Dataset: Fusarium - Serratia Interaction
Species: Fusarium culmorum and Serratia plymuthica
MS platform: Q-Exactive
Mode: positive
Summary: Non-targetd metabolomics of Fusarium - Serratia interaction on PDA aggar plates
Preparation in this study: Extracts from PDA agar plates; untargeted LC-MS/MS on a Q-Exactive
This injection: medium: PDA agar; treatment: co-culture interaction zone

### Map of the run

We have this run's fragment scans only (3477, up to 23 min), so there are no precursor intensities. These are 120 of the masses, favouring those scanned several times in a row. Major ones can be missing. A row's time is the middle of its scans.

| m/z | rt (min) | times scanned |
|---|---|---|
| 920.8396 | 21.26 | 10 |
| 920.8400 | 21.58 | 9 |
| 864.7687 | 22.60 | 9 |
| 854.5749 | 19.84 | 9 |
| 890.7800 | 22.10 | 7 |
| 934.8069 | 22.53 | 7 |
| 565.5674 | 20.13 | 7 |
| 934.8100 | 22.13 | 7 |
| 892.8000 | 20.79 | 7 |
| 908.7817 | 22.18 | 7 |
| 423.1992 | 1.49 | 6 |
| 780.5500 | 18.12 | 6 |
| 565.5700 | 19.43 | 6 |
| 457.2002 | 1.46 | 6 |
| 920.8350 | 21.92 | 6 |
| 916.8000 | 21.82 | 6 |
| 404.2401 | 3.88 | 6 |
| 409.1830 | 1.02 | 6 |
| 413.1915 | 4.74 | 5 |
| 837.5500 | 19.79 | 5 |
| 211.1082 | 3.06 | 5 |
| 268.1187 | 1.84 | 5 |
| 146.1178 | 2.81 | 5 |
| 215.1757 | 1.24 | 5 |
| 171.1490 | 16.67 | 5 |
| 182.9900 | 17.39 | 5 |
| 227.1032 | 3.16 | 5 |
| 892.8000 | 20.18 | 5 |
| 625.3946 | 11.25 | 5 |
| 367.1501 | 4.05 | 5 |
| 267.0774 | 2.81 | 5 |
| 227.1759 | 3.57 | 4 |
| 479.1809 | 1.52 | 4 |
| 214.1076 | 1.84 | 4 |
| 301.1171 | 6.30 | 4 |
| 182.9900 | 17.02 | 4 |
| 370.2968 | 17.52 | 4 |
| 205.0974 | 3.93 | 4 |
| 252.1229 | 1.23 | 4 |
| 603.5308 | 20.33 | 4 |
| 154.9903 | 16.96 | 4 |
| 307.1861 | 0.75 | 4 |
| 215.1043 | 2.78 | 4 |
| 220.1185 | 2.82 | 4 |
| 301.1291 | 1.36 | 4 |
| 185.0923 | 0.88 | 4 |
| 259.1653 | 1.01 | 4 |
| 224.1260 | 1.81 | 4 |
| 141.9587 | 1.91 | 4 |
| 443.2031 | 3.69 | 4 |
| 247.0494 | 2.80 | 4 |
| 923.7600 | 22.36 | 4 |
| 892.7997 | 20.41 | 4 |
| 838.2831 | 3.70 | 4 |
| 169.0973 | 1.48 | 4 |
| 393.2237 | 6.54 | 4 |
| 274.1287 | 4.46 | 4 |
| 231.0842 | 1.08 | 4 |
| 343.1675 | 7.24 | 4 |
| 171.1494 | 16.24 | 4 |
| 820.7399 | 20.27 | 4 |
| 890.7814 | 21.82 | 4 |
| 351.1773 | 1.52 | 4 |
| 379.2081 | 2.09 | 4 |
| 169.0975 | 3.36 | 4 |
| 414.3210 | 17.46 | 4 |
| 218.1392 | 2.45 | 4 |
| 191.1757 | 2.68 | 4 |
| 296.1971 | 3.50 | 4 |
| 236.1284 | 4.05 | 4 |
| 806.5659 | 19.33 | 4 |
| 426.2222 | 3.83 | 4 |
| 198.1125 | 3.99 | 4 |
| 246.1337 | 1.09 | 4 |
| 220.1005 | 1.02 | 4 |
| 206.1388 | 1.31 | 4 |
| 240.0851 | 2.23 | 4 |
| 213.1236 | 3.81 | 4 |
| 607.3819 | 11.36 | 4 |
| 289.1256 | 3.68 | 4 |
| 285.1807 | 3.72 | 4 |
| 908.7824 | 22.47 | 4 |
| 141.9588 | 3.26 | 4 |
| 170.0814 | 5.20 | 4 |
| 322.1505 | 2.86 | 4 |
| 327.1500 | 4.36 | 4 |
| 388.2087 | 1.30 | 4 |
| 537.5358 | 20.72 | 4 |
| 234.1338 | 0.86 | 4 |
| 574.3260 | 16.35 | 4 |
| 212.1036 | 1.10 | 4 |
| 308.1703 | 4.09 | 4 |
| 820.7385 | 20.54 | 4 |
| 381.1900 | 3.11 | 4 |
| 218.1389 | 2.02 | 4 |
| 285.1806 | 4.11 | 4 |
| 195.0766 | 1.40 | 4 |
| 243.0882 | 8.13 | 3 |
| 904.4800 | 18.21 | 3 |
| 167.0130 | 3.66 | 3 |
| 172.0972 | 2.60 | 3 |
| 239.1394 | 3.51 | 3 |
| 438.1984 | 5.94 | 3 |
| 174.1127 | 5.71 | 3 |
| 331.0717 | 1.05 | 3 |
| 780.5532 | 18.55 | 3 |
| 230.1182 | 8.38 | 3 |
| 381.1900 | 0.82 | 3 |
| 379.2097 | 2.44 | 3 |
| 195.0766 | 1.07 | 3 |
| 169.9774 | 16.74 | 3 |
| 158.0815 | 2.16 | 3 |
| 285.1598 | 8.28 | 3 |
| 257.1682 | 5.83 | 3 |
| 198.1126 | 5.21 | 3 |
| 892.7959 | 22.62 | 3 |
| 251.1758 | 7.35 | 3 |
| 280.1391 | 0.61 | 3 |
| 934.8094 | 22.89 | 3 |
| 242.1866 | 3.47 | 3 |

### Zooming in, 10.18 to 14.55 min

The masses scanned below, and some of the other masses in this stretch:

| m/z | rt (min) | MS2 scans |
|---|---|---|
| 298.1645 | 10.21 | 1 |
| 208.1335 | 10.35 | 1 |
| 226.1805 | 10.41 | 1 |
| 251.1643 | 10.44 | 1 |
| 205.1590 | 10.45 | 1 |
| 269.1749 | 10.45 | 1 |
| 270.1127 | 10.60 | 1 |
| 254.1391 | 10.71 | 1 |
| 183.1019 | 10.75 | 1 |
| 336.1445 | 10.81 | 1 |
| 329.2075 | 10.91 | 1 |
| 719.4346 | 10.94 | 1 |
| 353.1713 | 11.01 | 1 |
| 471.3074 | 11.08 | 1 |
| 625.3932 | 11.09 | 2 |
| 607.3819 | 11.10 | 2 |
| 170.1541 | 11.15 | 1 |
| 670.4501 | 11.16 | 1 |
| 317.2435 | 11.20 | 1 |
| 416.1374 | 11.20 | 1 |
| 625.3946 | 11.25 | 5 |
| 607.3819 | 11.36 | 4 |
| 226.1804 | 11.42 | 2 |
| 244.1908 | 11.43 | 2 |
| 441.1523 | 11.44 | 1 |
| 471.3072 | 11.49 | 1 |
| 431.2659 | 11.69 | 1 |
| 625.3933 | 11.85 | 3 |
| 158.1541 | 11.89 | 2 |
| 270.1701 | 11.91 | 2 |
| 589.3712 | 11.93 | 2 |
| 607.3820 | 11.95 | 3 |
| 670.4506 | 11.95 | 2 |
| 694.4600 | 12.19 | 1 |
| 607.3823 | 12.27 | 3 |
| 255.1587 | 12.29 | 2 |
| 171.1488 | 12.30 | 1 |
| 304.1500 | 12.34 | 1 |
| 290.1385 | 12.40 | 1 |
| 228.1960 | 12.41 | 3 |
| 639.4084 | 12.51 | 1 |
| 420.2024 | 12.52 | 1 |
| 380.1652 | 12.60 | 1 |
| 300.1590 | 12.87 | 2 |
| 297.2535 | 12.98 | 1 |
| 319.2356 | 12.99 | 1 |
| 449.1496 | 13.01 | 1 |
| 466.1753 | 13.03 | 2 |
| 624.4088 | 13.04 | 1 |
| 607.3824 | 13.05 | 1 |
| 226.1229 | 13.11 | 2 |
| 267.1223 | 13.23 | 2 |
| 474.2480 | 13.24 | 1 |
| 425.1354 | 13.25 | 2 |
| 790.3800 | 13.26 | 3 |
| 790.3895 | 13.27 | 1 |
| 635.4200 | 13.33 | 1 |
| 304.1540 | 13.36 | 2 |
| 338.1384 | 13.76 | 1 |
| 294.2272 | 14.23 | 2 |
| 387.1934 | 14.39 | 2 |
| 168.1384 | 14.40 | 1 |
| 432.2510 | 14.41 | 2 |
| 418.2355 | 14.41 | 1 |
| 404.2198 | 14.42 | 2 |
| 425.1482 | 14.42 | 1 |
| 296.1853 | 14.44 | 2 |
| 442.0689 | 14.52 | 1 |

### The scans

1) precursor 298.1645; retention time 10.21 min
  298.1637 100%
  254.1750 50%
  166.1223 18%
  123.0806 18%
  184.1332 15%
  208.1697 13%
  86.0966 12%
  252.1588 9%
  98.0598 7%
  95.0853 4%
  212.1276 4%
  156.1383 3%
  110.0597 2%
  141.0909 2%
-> Composition C15H24NO5+; not identified further.
Peak formulas, by exact mass: 298.1637 = C15H24NO5+ precursor; 254.1750 = C14H24NO3+ loss of CO2; 252.1588 = C14H22NO3+ loss of CH2O2; 212.1276 = C11H18NO3+ loss of C4H6O2; 208.1697 = C13H22NO+ loss of C2H2O4; 184.1332 = C10H18NO2+; 166.1223 = C10H16NO+; 156.1383 = C9H18NO+; 123.0806 = C8H11O+; 110.0597 = C6H8NO+; 98.0598 = C5H8NO+; 95.0853 = C7H11+; 86.0966 = C5H12N+

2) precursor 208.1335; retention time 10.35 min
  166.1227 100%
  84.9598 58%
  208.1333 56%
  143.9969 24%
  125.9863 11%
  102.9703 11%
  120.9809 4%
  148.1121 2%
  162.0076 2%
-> Ion formula probably C12H18NO2+.

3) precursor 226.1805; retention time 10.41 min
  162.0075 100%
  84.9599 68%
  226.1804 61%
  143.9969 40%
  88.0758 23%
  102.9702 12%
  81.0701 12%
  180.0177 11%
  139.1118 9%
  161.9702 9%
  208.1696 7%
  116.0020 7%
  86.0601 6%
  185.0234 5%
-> Ion formula probably C13H24NO2+. The call may need more than this one scan. Much of the strong signal is not assigned to this ion.

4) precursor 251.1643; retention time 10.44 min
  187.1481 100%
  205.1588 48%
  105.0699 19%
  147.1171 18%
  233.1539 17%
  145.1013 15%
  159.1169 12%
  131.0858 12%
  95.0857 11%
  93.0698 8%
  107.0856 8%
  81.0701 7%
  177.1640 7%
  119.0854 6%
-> Ion C15H23O3+, likely [M+H]+ of C15H22O3; structure open.
Peak formulas, by exact mass: 233.1539 = C15H21O2+ loss of H2O; 205.1588 = C14H21O+ loss of CH2O2; 187.1481 = C14H19+ loss of CH2O2 + H2O; 177.1640 = C13H21+ loss of C2H2O3; 159.1169 = C12H15+ loss of C3H8O3; 147.1171 = C11H15+; 145.1013 = C11H13+; 131.0858 = C10H11+; 119.0854 = C9H11+; 107.0856 = C8H11+; 105.0699 = C8H9+; 95.0857 = C7H11+; 93.0698 = C7H9+; 81.0701 = C6H9+

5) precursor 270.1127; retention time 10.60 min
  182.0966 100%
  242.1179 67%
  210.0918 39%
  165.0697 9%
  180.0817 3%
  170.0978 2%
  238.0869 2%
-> Ion C16H16NO3+, likely [M+H]+ of C16H15NO3; structure open.
Peak formulas, by exact mass: 242.1179 = C15H16NO2+ loss of CO; 210.0918 = C14H12NO+ loss of C2H4O2; 182.0966 = C13H12N+ loss of C3H4O3; 165.0697 = C13H9+

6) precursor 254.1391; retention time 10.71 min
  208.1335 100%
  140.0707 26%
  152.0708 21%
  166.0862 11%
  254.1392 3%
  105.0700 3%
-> Ion C13H20NO4+, likely [M+H]+ of C13H19NO4; structure open. Class: Carboxylic acids and derivatives.
Chance of each structure for C13H19NO4 [M+H]+: CC(C)CC(C(=O)O)N1C(=O)C=C(C(C)C)C1=O 10%; other 90%
Peak formulas, by exact mass: 254.1392 = C13H20NO4+ precursor; 208.1335 = C12H18NO2+ loss of CH2O2; 166.0862 = C9H12NO2+ loss of C4H8O2; 152.0708 = C8H10NO2+; 140.0707 = C7H10NO2+

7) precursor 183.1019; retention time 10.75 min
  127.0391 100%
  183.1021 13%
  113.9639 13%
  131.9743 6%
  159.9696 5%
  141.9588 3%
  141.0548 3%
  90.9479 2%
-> Ion C10H15O3+, likely [M+H]+ of C10H14O3; structure open.
Chance of each structure for C10H14O3 [M+H]+: 3-butoxy-2-methylpyran-4-one, CCCCOc1c(C)occc1=O 11%; other 89%
Peak formulas, by exact mass: 183.1021 = C10H15O3+ precursor; 127.0391 = C6H7O3+ loss of C4H8

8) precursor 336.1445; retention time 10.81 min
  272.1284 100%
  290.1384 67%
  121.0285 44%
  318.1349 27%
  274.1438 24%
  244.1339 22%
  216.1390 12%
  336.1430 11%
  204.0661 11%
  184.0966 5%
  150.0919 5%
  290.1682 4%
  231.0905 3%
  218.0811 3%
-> Ion C17H22NO6+, likely [M+H]+ of C17H21NO6; structure open.
Chance of each structure for C17H21NO6 [M+H]+: CC(C)CC1C(=O)N(C(CO)C(=O)O)C(=O)C1c1ccc(O)cc1 9%; CC(C)CC1C(=O)N(CC(O)C(=O)O)C(=O)C1c1ccc(O)cc1 5%; other 86%
Peak formulas, by exact mass: 336.1430 = C17H22NO6+ precursor; 318.1349 = C17H20NO5+ loss of H2O; 290.1384 = C16H20NO4+ loss of CH2O2; 274.1438 = C16H20NO3+ loss of CH2O3; 272.1284 = C16H18NO3+ loss of CH2O2 + H2O; 244.1339 = C15H18NO2+ loss of C2H4O4; 216.1390 = C14H18NO+; 204.0661 = C11H10NO3+; 184.0966 = C9H14NO3+; 150.0919 = C9H12NO+; 121.0285 = C7H5O2+

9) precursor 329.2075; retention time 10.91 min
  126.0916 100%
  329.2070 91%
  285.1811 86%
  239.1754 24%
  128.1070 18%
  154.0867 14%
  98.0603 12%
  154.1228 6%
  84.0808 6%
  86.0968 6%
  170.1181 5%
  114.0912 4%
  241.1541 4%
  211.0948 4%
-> Composition C16H29N2O5+; not identified further. Class: Carboxylic acids and derivatives.
Peak formulas, by exact mass: 329.2070 = C16H29N2O5+ precursor; 285.1811 = C14H25N2O4+ loss of C2H4O; 241.1541 = C12H21N2O3+ loss of C4H8O2; 239.1754 = C13H23N2O2+ loss of C3H6O3; 170.1181 = C9H16NO2+; 154.1228 = C9H16NO+; 154.0867 = C8H12NO2+; 128.1070 = C7H14NO+; 126.0916 = C7H12NO+; 114.0912 = C6H12NO+; 98.0603 = C5H8NO+; 86.0968 = C5H12N+; 84.0808 = C5H10N+

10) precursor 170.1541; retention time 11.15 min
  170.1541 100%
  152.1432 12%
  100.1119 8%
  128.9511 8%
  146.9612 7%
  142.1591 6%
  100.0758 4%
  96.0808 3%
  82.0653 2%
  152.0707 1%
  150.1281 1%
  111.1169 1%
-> Composition C10H20NO+; not identified further.
Peak formulas, by exact mass: 170.1541 = C10H20NO+ precursor; 152.1432 = C10H18N+ loss of H2O; 142.1591 = C9H20N+ loss of CO; 111.1169 = C8H15+ loss of C2H5NO; 100.1119 = C6H14N+ loss of C4H6O; 100.0758 = C5H10NO+ loss of C5H10; 96.0808 = C6H10N+ loss of C4H10O; 82.0653 = C5H8N+ loss of C5H12O

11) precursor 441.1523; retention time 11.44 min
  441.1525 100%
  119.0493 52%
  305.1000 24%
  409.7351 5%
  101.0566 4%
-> Composition C22H26NaO8+; not identified further.
Chance of each structure for C22H26O8 [M+Na]+: Cc1ccccc1C(=O)Oc1ccc(CCOC2OC(CO)C(O)C(O)C2O)cc1 26%; Cc1ccc(C(=O)Oc2ccc(CCOC3OC(CO)C(O)C(O)C3O)cc2)cc1 5%; other 69%
Peak formulas, by exact mass: 441.1525 = C22H26NaO8+ precursor; 305.1000 = C14H18NaO6+; 119.0493 = C8H7O+

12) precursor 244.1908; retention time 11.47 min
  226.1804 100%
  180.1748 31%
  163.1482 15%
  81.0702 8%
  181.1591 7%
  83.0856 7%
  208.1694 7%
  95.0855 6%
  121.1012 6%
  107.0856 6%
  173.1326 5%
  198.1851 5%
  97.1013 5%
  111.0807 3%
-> Ion C13H26NO3+, likely [M+H]+ of C13H25NO3; structure open. Class: Fatty Acyls.
Chance of each structure for C13H25NO3 [M+H]+: 13-amino-13-oxotridecanoic acid, NC(=O)CCCCCCCCCCCC(=O)O (in silico) 21%; other 79%
Peak formulas, by exact mass: 226.1804 = C13H24NO2+ loss of H2O; 208.1694 = C13H22NO+ loss of 2 H2O; 198.1851 = C12H24NO+ loss of CH2O2; 181.1591 = C12H21O+ loss of CH5NO2; 180.1748 = C12H22N+ loss of CH2O2 + H2O; 173.1326 = C13H17+; 163.1482 = C12H19+; 121.1012 = C9H13+; 107.0856 = C8H11+; 97.1013 = C7H13+; 95.0855 = C7H11+; 83.0856 = C6H11+; 81.0702 = C6H9+

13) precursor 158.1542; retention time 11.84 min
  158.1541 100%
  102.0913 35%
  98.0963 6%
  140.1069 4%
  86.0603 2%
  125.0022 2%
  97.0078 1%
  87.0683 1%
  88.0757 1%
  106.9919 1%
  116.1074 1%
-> Ion C9H20NO+, likely [M+H]+ of C9H19NO; structure open.
Chance of each structure for C9H19NO [M+H]+: N,N-dimethylheptanamide, CCCCCCC(=O)N(C)C 24%; other 76%
Peak formulas, by exact mass: 158.1541 = C9H20NO+ precursor; 102.0913 = C5H12NO+ loss of C4H8; 98.0963 = C6H12N+ loss of C3H8O; 86.0603 = C4H8NO+ loss of C5H12

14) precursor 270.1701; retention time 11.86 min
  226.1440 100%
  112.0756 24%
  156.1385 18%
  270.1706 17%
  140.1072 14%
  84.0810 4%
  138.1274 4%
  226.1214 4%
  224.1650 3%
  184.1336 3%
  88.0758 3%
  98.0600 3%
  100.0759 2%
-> Ion C14H24NO4+, likely [M+H]+ of C14H23NO4; structure open.
Peak formulas, by exact mass: 270.1706 = C14H24NO4+ precursor; 226.1440 = C12H20NO3+ loss of C2H4O; 156.1385 = C9H18NO+; 140.1072 = C8H14NO+; 138.1274 = C9H16N+; 112.0756 = C6H10NO+; 84.0810 = C5H10N+

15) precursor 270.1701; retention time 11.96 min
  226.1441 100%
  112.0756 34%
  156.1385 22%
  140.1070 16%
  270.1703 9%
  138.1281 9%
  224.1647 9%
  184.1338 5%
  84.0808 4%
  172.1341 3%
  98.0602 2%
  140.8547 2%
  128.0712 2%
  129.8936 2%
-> Ion C14H24NO4+, likely [M+H]+ of C14H23NO4; structure open.
Peak formulas, by exact mass: 270.1703 = C14H24NO4+ precursor; 226.1441 = C12H20NO3+ loss of C2H4O; 224.1647 = C13H22NO2+ loss of CH2O2; 184.1338 = C10H18NO2+ loss of C4H6O2; 156.1385 = C9H18NO+; 140.1070 = C8H14NO+; 138.1281 = C9H16N+; 112.0756 = C6H10NO+; 84.0808 = C5H10N+

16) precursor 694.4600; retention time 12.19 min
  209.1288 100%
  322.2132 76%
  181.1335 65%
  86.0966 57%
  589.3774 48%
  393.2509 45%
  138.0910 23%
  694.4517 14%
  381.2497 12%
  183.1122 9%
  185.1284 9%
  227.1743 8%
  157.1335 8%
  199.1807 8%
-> By mass alone: 86.0966 C5H12N+. Often a marker: 86.0966 (leucine or isoleucine immonium); isomers are possible. Formula: undetermined. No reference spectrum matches.

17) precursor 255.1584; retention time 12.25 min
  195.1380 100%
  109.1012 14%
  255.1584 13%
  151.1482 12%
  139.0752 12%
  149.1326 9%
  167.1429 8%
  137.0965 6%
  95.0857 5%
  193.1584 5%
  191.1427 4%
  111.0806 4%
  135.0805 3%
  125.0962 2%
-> Composition C14H23O4+; not identified further.
Peak formulas, by exact mass: 255.1584 = C14H23O4+ precursor; 195.1380 = C12H19O2+ loss of C2H4O2; 193.1584 = C13H21O+ loss of CH2O3; 191.1427 = C13H19O+ loss of CH2O2 + H2O; 167.1429 = C11H19O+ loss of C3H4O3; 151.1482 = C11H19+; 149.1326 = C11H17+; 139.0752 = C8H11O2+; 137.0965 = C9H13O+; 109.1012 = C8H13+; 95.0857 = C7H11+

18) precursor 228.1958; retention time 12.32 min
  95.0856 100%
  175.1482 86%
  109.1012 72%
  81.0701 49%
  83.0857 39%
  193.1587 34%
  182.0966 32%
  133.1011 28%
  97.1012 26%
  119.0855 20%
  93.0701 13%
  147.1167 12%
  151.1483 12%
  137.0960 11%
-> Composition C13H26NO2+; not identified further. Class: Fatty Acyls.
Peak formulas, by exact mass: 193.1587 = C13H21O+ loss of H2O + NH3; 175.1482 = C13H19+ loss of 2 H2O + NH3; 151.1483 = C11H19+ loss of C2H7NO2; 147.1167 = C11H15+; 133.1011 = C10H13+; 119.0855 = C9H11+; 109.1012 = C8H13+; 97.1012 = C7H13+; 95.0856 = C7H11+; 93.0701 = C7H9+; 83.0857 = C6H11+; 81.0701 = C6H9+

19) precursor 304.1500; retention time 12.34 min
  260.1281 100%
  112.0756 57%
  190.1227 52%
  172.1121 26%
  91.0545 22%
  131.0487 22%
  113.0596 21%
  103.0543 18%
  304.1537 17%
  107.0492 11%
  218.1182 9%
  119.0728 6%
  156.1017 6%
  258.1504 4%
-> By mass alone: 103.0543 C8H7+, 91.0545 C7H7+. Often a marker: 91.0545 (benzyl or tropylium); isomers are possible. Formula: undetermined. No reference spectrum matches.

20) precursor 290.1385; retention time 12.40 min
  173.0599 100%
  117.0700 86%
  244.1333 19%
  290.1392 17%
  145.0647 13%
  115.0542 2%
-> Ion C16H20NO4+, likely [M+H]+ of C16H19NO4; structure open. Class: Carboxylic acids and derivatives.
Chance of each structure for C16H19NO4 [M+H]+: Cc1c(C(=O)NC(C(=O)O)C(C)C)oc2c(C)cccc12 13%; Cc1cc2cc(C(=O)NC(C(=O)O)C(C)C)oc2cc1C 4%; CC(C)C(NC(=O)C1CCC(=O)c2ccccc21)C(=O)O 3%; other 80%
Peak formulas, by exact mass: 290.1392 = C16H20NO4+ precursor; 244.1333 = C15H18NO2+ loss of CH2O2; 173.0599 = C11H9O2+; 145.0647 = C10H9O+; 117.0700 = C9H9+

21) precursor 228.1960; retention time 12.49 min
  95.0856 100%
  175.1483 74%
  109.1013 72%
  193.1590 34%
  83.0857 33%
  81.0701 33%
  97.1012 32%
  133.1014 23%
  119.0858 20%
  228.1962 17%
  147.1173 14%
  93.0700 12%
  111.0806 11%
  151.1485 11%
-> Composition C13H26NO2+; not identified further.
Peak formulas, by exact mass: 228.1962 = C13H26NO2+ precursor; 193.1590 = C13H21O+ loss of H2O + NH3; 175.1483 = C13H19+ loss of 2 H2O + NH3; 151.1485 = C11H19+ loss of C2H7NO2; 147.1173 = C11H15+; 133.1014 = C10H13+; 119.0858 = C9H11+; 111.0806 = C7H11O+; 109.1013 = C8H13+; 97.1012 = C7H13+; 95.0856 = C7H11+; 93.0700 = C7H9+; 83.0857 = C6H11+; 81.0701 = C6H9+

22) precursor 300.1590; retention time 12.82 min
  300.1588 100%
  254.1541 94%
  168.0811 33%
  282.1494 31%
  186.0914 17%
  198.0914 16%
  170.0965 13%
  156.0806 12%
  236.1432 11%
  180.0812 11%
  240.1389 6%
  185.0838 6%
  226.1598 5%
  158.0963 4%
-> Ion C18H22NO3+, likely [M+H]+ of C18H21NO3; structure open. Class: Carboxylic acids and derivatives.
Peak formulas, by exact mass: 300.1588 = C18H22NO3+ precursor; 282.1494 = C18H20NO2+ loss of H2O; 254.1541 = C17H20NO+ loss of CH2O2; 240.1389 = C16H18NO+ loss of C2H4O2; 236.1432 = C17H18N+ loss of CH2O2 + H2O; 226.1598 = C16H20N+ loss of C2H2O3; 198.0914 = C13H12NO+; 186.0914 = C12H12NO+; 180.0812 = C13H10N+; 170.0965 = C12H12N+; 168.0811 = C12H10N+; 158.0963 = C11H12N+; 156.0806 = C11H10N+

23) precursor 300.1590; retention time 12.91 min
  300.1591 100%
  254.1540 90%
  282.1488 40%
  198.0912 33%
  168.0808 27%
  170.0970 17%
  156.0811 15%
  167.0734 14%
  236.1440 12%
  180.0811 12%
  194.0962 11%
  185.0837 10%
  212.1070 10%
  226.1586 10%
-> Ion C18H22NO3+, likely [M+H]+ of C18H21NO3; structure open.
Peak formulas, by exact mass: 300.1591 = C18H22NO3+ precursor; 282.1488 = C18H20NO2+ loss of H2O; 254.1540 = C17H20NO+ loss of CH2O2; 236.1440 = C17H18N+ loss of CH2O2 + H2O; 226.1586 = C16H20N+ loss of C2H2O3; 212.1070 = C14H14NO+ loss of C4H8O2; 198.0912 = C13H12NO+; 194.0962 = C14H12N+; 185.0837 = C12H11NO+•; 180.0811 = C13H10N+; 170.0970 = C12H12N+; 168.0808 = C12H10N+; 167.0734 = C12H9N+•; 156.0811 = C11H10N+

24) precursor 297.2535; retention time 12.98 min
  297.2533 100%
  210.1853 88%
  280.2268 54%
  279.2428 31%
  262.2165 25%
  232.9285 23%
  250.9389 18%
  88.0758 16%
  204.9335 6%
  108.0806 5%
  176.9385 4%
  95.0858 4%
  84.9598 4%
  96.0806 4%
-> Composition C17H33N2O2+; not identified further.
Peak formulas, by exact mass: 297.2533 = C17H33N2O2+ precursor; 280.2268 = C17H30NO2+ loss of NH3; 279.2428 = C17H31N2O+ loss of H2O; 262.2165 = C17H28NO+ loss of H2O + NH3; 210.1853 = C13H24NO+ loss of C4H9NO; 108.0806 = C7H10N+; 96.0806 = C6H10N+; 95.0858 = C7H11+; 88.0758 = C4H10NO+

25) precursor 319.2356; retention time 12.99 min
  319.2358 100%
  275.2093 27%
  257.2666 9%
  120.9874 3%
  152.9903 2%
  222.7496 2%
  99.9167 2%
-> Composition C17H32N2NaO2+; not identified further. This ion alone may not settle the call.
Peak formulas, by exact mass: 319.2358 = C17H32N2NaO2+ precursor; 275.2093 = C15H28N2NaO+ loss of C2H4O

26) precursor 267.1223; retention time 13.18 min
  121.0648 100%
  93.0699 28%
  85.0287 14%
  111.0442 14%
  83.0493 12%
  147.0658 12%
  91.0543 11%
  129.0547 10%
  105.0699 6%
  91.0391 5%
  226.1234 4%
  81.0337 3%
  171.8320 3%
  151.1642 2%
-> Composition C14H19O5+; not identified further.
Chance of each structure for C14H20O6 [M+H-H2O]+: Cc1ccc(C2OC(CO)C(O)C(C(O)CO)O2)cc1 6%; Cc1ccc(C2OCC(O)C(C(O)C(O)CO)O2)cc1 6%; other 88%
Peak formulas, by exact mass: 147.0658 = C6H11O4+; 129.0547 = C6H9O3+; 121.0648 = C8H9O+; 111.0442 = C6H7O2+; 105.0699 = C8H9+; 93.0699 = C7H9+; 91.0543 = C7H7+; 91.0391 = C3H7O3+; 85.0287 = C4H5O2+; 83.0493 = C5H7O+

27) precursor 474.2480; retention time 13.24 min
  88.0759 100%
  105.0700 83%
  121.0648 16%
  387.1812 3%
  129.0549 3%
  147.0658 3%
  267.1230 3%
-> Ranked ion formulas (unconfirmed): C26H36NO7+ 0.73; C19H41NO10P+ 0.10. Assuming C26H36NO7+: fragment formulas: 121.0648 C8H9O+, 105.0700 C8H9+. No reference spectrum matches.

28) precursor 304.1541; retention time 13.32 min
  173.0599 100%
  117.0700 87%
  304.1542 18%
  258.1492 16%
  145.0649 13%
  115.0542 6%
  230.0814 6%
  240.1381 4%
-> Ion C17H22NO4+, likely [M+H]+ of C17H21NO4; structure open. Class: Carboxylic acids and derivatives.
Peak formulas, by exact mass: 304.1542 = C17H22NO4+ precursor; 258.1492 = C16H20NO2+ loss of CH2O2; 230.0814 = C13H12NO3+ loss of C4H10O; 173.0599 = C11H9O2+; 145.0649 = C10H9O+; 117.0700 = C9H9+; 115.0542 = C9H7+

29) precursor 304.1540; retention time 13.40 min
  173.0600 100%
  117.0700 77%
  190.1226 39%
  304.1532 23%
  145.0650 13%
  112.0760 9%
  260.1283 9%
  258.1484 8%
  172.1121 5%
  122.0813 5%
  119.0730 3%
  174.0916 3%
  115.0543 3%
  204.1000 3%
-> Ion C17H22NO4+, likely [M+H]+ of C17H21NO4; structure open.
Peak formulas, by exact mass: 304.1532 = C17H22NO4+ precursor; 260.1283 = C15H18NO3+ loss of C2H4O; 258.1484 = C16H20NO2+ loss of CH2O2; 190.1226 = C12H16NO+; 173.0600 = C11H9O2+; 172.1121 = C12H14N+; 145.0650 = C10H9O+; 122.0813 = C4H12NO3+; 117.0700 = C9H9+; 112.0760 = C6H10NO+

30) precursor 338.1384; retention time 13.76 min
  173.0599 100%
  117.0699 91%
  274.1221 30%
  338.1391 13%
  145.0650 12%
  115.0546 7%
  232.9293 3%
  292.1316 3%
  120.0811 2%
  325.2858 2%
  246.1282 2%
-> Composition C20H20NO4+; not identified further.
Peak formulas, by exact mass: 338.1391 = C20H20NO4+ precursor; 274.1221 = C19H16NO+ loss of CH2O2 + H2O; 173.0599 = C11H9O2+; 145.0650 = C10H9O+; 117.0699 = C9H9+; 115.0546 = C9H7+

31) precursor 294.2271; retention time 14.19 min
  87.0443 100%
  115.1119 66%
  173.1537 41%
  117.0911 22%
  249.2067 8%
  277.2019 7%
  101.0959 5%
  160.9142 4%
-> Ion C14H32NO5+, likely [M+NH4]+ of C14H28O5; structure open.
Chance of each structure for C14H28O5 [M+NH4]+: 2-[2-(2-butoxypropoxy)propoxy]propyl formate, CCCCOC(C)COC(C)COC(C)COC=O 9%; CCCCOCC(C)OCC(C)OCC(C)OC=O (in silico) 7%; CCCCOCCCOCCCOCCCOC=O (in silico) 3%; 2-[2-(2-butan-2-yloxypropoxy)propoxy]propyl formate, CCC(C)OC(C)COC(C)COC(C)COC=O 3%; other 78%
Peak formulas, by exact mass: 277.2019 = C14H29O5+ loss of NH3; 249.2067 = C13H29O4+ loss of CH3NO; 173.1537 = C10H21O2+; 117.0911 = C6H13O2+; 115.1119 = C7H15O+; 101.0959 = C6H13O+; 87.0443 = C4H7O2+

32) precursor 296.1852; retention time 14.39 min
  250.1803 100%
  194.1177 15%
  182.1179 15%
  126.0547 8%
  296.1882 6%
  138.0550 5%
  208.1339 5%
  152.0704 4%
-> Ion C16H26NO4+, likely [M+H]+ of C16H25NO4; structure open.
Peak formulas, by exact mass: 296.1882 = C16H26NO4+ precursor; 250.1803 = C15H24NO2+ loss of CH2O2; 208.1339 = C12H18NO2+ loss of C4H8O2; 194.1177 = C11H16NO2+; 182.1179 = C10H16NO2+; 138.0550 = C7H8NO2+; 126.0547 = C6H8NO2+

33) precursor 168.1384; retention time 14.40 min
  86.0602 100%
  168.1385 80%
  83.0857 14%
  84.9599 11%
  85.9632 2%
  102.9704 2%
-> Ion C10H18NO+, likely [M+H]+ of C10H17NO; structure open.
Peak formulas, by exact mass: 168.1385 = C10H18NO+ precursor; 86.0602 = C4H8NO+ loss of C6H10; 83.0857 = C6H11+ loss of C4H7NO

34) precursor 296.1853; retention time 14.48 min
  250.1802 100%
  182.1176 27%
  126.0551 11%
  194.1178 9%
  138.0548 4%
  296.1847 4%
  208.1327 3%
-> Ion C16H26NO4+, likely [M+H]+ of C16H25NO4; structure open. Class: Carboxylic acids and derivatives.
Peak formulas, by exact mass: 296.1847 = C16H26NO4+ precursor; 250.1802 = C15H24NO2+ loss of CH2O2; 194.1178 = C11H16NO2+; 182.1176 = C10H16NO2+; 138.0548 = C7H8NO2+; 126.0551 = C6H8NO2+

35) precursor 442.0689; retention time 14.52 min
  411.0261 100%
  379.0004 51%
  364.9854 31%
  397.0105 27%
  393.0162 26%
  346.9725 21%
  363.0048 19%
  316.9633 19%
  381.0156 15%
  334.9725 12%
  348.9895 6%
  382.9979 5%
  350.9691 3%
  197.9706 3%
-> Mass differences fit CH5N to 411.0261, C2H7N to 397.0105. Formula: undetermined. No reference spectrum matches.

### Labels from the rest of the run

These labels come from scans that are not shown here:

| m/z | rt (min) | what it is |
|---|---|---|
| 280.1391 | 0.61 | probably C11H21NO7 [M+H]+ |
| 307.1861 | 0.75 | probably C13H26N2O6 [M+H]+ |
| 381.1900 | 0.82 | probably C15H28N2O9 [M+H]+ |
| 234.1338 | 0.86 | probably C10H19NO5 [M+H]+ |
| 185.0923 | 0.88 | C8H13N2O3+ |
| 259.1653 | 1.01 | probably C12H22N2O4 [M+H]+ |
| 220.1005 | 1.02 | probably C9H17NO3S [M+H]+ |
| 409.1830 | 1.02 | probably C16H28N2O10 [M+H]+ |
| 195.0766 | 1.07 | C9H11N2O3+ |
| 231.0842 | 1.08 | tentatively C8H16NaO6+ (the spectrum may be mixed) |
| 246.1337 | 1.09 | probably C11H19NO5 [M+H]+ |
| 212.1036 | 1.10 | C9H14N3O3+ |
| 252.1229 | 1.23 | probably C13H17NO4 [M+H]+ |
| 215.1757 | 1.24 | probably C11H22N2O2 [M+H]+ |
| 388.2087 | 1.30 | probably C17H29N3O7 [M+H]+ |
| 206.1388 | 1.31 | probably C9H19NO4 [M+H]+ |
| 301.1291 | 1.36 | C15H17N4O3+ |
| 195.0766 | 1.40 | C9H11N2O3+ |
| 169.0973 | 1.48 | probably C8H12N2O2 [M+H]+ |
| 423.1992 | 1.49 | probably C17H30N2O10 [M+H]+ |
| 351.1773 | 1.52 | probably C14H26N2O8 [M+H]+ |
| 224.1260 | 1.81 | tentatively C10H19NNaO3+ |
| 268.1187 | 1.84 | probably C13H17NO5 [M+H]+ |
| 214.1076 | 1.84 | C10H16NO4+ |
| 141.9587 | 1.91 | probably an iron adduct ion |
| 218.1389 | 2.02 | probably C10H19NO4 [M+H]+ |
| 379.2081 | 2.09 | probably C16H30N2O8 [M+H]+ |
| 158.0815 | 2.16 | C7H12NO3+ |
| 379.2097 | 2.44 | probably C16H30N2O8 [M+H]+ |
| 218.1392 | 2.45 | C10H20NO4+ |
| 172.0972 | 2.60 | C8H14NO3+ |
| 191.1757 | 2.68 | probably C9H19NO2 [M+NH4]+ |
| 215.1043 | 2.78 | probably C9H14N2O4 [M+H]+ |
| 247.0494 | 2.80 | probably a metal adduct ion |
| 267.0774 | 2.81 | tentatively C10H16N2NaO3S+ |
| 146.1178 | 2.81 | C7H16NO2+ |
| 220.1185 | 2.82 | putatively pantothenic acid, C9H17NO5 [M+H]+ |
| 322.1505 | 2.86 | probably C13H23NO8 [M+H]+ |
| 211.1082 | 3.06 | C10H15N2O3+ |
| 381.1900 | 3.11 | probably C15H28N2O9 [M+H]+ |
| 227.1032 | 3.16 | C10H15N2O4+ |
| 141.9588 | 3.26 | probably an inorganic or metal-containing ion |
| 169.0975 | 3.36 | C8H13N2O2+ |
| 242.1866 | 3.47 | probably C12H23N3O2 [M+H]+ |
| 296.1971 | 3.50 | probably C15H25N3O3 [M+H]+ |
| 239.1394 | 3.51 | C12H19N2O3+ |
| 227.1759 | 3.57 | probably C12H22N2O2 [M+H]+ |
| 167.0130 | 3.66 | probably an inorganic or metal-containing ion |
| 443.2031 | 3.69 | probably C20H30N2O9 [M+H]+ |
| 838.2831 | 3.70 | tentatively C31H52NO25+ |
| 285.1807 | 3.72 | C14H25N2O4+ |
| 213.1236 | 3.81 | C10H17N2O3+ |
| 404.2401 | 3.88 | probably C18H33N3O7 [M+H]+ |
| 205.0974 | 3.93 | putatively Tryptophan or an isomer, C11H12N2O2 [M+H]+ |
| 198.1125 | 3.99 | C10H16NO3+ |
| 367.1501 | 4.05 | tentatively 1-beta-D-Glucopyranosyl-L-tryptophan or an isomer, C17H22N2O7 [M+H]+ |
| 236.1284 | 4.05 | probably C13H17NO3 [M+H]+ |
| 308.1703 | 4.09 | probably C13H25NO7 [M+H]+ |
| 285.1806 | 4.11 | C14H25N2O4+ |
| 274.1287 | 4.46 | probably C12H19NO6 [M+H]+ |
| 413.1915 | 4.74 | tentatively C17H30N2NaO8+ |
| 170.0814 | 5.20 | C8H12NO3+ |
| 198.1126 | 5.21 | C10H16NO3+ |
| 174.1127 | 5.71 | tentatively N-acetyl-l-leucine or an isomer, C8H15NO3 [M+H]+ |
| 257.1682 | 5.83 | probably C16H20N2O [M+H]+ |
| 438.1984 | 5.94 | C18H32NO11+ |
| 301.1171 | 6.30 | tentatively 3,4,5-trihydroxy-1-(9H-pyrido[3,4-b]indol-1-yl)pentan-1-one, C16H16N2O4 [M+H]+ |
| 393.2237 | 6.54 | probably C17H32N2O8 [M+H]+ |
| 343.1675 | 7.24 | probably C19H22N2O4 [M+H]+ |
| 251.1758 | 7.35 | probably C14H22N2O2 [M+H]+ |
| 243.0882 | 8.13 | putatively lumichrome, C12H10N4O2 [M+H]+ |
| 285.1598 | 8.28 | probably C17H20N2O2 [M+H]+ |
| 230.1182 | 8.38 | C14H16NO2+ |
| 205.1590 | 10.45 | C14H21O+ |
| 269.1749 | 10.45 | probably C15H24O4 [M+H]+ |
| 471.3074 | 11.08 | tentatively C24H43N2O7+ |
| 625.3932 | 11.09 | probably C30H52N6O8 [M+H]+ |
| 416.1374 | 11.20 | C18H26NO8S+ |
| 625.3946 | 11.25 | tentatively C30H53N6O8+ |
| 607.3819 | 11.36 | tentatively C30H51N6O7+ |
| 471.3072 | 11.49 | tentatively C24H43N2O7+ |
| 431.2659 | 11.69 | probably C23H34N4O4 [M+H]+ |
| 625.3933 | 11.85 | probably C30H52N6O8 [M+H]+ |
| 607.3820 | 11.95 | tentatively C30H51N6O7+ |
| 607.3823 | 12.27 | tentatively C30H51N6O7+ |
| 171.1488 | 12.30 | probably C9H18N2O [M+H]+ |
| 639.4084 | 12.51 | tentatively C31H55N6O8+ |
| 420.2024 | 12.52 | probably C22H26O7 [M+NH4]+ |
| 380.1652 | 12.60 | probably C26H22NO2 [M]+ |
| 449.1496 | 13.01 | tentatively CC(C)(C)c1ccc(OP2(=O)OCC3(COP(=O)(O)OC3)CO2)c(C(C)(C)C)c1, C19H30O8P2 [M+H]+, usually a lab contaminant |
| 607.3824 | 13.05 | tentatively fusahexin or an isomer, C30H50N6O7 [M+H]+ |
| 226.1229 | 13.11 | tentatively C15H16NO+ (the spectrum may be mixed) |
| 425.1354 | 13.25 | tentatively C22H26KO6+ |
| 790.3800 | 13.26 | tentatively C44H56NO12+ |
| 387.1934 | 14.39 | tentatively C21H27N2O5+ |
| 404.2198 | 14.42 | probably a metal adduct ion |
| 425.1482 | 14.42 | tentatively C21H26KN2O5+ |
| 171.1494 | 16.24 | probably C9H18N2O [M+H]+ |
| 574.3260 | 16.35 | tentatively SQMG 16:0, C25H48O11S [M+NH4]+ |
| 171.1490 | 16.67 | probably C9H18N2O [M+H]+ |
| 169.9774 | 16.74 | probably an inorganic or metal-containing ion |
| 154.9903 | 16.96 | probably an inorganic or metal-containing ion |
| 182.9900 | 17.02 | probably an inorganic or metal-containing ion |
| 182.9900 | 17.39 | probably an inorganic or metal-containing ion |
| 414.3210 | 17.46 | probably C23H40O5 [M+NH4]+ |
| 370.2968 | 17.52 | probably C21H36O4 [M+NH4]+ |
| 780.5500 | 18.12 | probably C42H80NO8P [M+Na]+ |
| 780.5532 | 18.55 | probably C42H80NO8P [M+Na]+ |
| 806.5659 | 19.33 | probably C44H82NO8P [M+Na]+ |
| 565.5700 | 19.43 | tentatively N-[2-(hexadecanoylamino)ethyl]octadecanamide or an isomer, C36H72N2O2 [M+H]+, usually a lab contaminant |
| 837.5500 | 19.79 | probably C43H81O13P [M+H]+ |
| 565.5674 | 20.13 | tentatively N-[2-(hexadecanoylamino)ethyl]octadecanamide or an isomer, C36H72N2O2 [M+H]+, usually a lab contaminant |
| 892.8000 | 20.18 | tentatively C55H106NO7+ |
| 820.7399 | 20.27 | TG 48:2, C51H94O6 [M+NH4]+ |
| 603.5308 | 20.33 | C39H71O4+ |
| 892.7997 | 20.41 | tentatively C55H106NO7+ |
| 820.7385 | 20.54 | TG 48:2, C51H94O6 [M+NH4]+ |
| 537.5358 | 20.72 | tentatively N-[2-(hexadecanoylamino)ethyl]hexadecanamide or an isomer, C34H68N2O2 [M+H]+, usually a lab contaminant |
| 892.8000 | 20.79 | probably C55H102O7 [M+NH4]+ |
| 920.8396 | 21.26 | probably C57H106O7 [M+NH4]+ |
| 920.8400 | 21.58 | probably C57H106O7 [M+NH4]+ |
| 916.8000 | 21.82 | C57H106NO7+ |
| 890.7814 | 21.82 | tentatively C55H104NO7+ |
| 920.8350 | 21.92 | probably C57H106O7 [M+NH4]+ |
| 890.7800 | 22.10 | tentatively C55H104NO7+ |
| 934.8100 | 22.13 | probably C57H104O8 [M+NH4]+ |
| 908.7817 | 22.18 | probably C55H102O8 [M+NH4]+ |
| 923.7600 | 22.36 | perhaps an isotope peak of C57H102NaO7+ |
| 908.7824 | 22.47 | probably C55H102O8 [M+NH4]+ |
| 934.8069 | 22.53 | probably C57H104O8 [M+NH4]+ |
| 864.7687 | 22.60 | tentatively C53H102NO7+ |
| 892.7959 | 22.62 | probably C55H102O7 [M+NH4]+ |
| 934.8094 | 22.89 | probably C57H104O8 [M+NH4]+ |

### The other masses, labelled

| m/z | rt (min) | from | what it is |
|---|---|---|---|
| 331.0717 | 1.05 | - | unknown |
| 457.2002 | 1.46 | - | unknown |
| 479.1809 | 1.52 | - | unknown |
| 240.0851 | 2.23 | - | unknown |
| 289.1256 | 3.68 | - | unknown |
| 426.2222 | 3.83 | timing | probably [M+Na]+ of the molecule that gives 404.2401 (C18H33N3O7) |
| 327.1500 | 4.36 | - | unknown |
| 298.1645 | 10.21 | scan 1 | C15H24NO5+ |
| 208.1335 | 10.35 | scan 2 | tentatively C12H18NO2+ |
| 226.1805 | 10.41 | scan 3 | tentatively C13H24NO2+ (the spectrum may be mixed) |
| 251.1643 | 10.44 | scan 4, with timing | probably [M+H-H2O]+ of the molecule that gives 269.1749 (C15H24O4) |
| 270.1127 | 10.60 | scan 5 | probably C16H15NO3 [M+H]+ |
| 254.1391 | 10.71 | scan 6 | probably C13H19NO4 [M+H]+ |
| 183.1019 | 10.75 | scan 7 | probably C10H14O3 [M+H]+ |
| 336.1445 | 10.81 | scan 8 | probably C17H21NO6 [M+H]+ |
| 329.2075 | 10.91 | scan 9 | C16H29N2O5+ |
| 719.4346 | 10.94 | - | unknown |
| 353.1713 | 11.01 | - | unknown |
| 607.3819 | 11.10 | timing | probably [M+H-H2O]+ of the molecule that gives 625.3932 (C30H52N6O8) |
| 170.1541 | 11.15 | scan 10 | C10H20NO+ |
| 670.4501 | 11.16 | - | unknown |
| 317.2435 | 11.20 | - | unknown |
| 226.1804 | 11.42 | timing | probably [M+H-H2O]+ of the molecule that gives 244.1908 (C13H25NO3) |
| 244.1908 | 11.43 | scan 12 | probably C13H25NO3 [M+H]+ |
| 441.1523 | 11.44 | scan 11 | C22H26NaO8+ |
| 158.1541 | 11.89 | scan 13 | probably C9H19NO [M+H]+ |
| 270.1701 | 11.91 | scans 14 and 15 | probably C14H23NO4 [M+H]+ |
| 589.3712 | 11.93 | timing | probably [M+H-2H2O]+ of the molecule that gives 625.3933 (C30H52N6O8) |
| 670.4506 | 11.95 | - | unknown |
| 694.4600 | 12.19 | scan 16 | unknown |
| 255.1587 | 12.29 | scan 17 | C14H23O4+ |
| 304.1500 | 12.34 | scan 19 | unknown |
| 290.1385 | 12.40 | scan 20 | probably C16H19NO4 [M+H]+ |
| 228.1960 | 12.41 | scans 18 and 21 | C13H26NO2+ |
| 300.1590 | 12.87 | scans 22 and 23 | probably C18H21NO3 [M+H]+ |
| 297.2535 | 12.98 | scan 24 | C17H33N2O2+ |
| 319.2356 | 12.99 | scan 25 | probably C17H32N2NaO2+ |
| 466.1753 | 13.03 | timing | probably [M+NH4]+ of the molecule that gives 449.1496 (C19H30O8P2), usually a lab contaminant |
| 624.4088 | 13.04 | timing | probably [M+NH4]+ of the molecule that gives 607.3824 (tentatively fusahexin or an isomer) |
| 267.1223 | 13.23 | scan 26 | C14H19O5+ |
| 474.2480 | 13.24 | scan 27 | unknown |
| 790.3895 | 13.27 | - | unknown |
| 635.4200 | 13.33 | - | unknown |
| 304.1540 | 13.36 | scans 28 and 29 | probably C17H21NO4 [M+H]+ |
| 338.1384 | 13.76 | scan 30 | C20H20NO4+ |
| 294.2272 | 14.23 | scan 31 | probably C14H28O5 [M+NH4]+ |
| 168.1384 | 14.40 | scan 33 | probably C10H17NO [M+H]+ |
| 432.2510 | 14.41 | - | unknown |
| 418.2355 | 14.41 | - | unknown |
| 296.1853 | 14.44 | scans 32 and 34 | probably C16H25NO4 [M+H]+ |
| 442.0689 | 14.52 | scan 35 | unknown |
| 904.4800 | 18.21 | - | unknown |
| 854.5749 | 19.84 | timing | probably [M+NH4]+ of the molecule that gives 837.5500 (C43H81O13P) |

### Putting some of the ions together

- At 3.88 min, 2 masses probably come from one molecule, C18H33N3O7: 404.2401 [M+H]+ and 426.2222 [M+Na]+.
- At 10.45 min, 2 masses probably come from one molecule, C15H24O4: 269.1749 [M+H]+ and 251.1643 [M+H-H2O]+.
- At 11.09 min, 2 masses probably come from one molecule, C30H52N6O8: 625.3932 [M+H]+ and 607.3819 [M+H-H2O]+.
- At 11.43 min, 2 masses probably come from one molecule, C13H25NO3: 244.1908 [M+H]+ and 226.1804 [M+H-H2O]+.
- At 11.85 min, 2 masses probably come from one molecule, C30H52N6O8: 625.3933 [M+H]+ and 589.3712 [M+H-2H2O]+.
- At 13.01 min, 2 masses probably come from one molecule, tentatively CC(C)(C)c1ccc(OP2(=O)OCC3(COP(=O)(O)OC3)CO2)c(C(C)(C)C)c1 (C19H30O8P2), usually a lab contaminant: 449.1496 [M+H]+ and 466.1753 [M+NH4]+.
- At 13.05 min, 2 masses probably come from one molecule, tentatively fusahexin or an isomer (C30H50N6O7): 607.3824 [M+H]+ and 624.4088 [M+NH4]+.
- At 19.79 min, 2 masses probably come from one molecule, C43H81O13P: 837.5500 [M+H]+ and 854.5749 [M+NH4]+.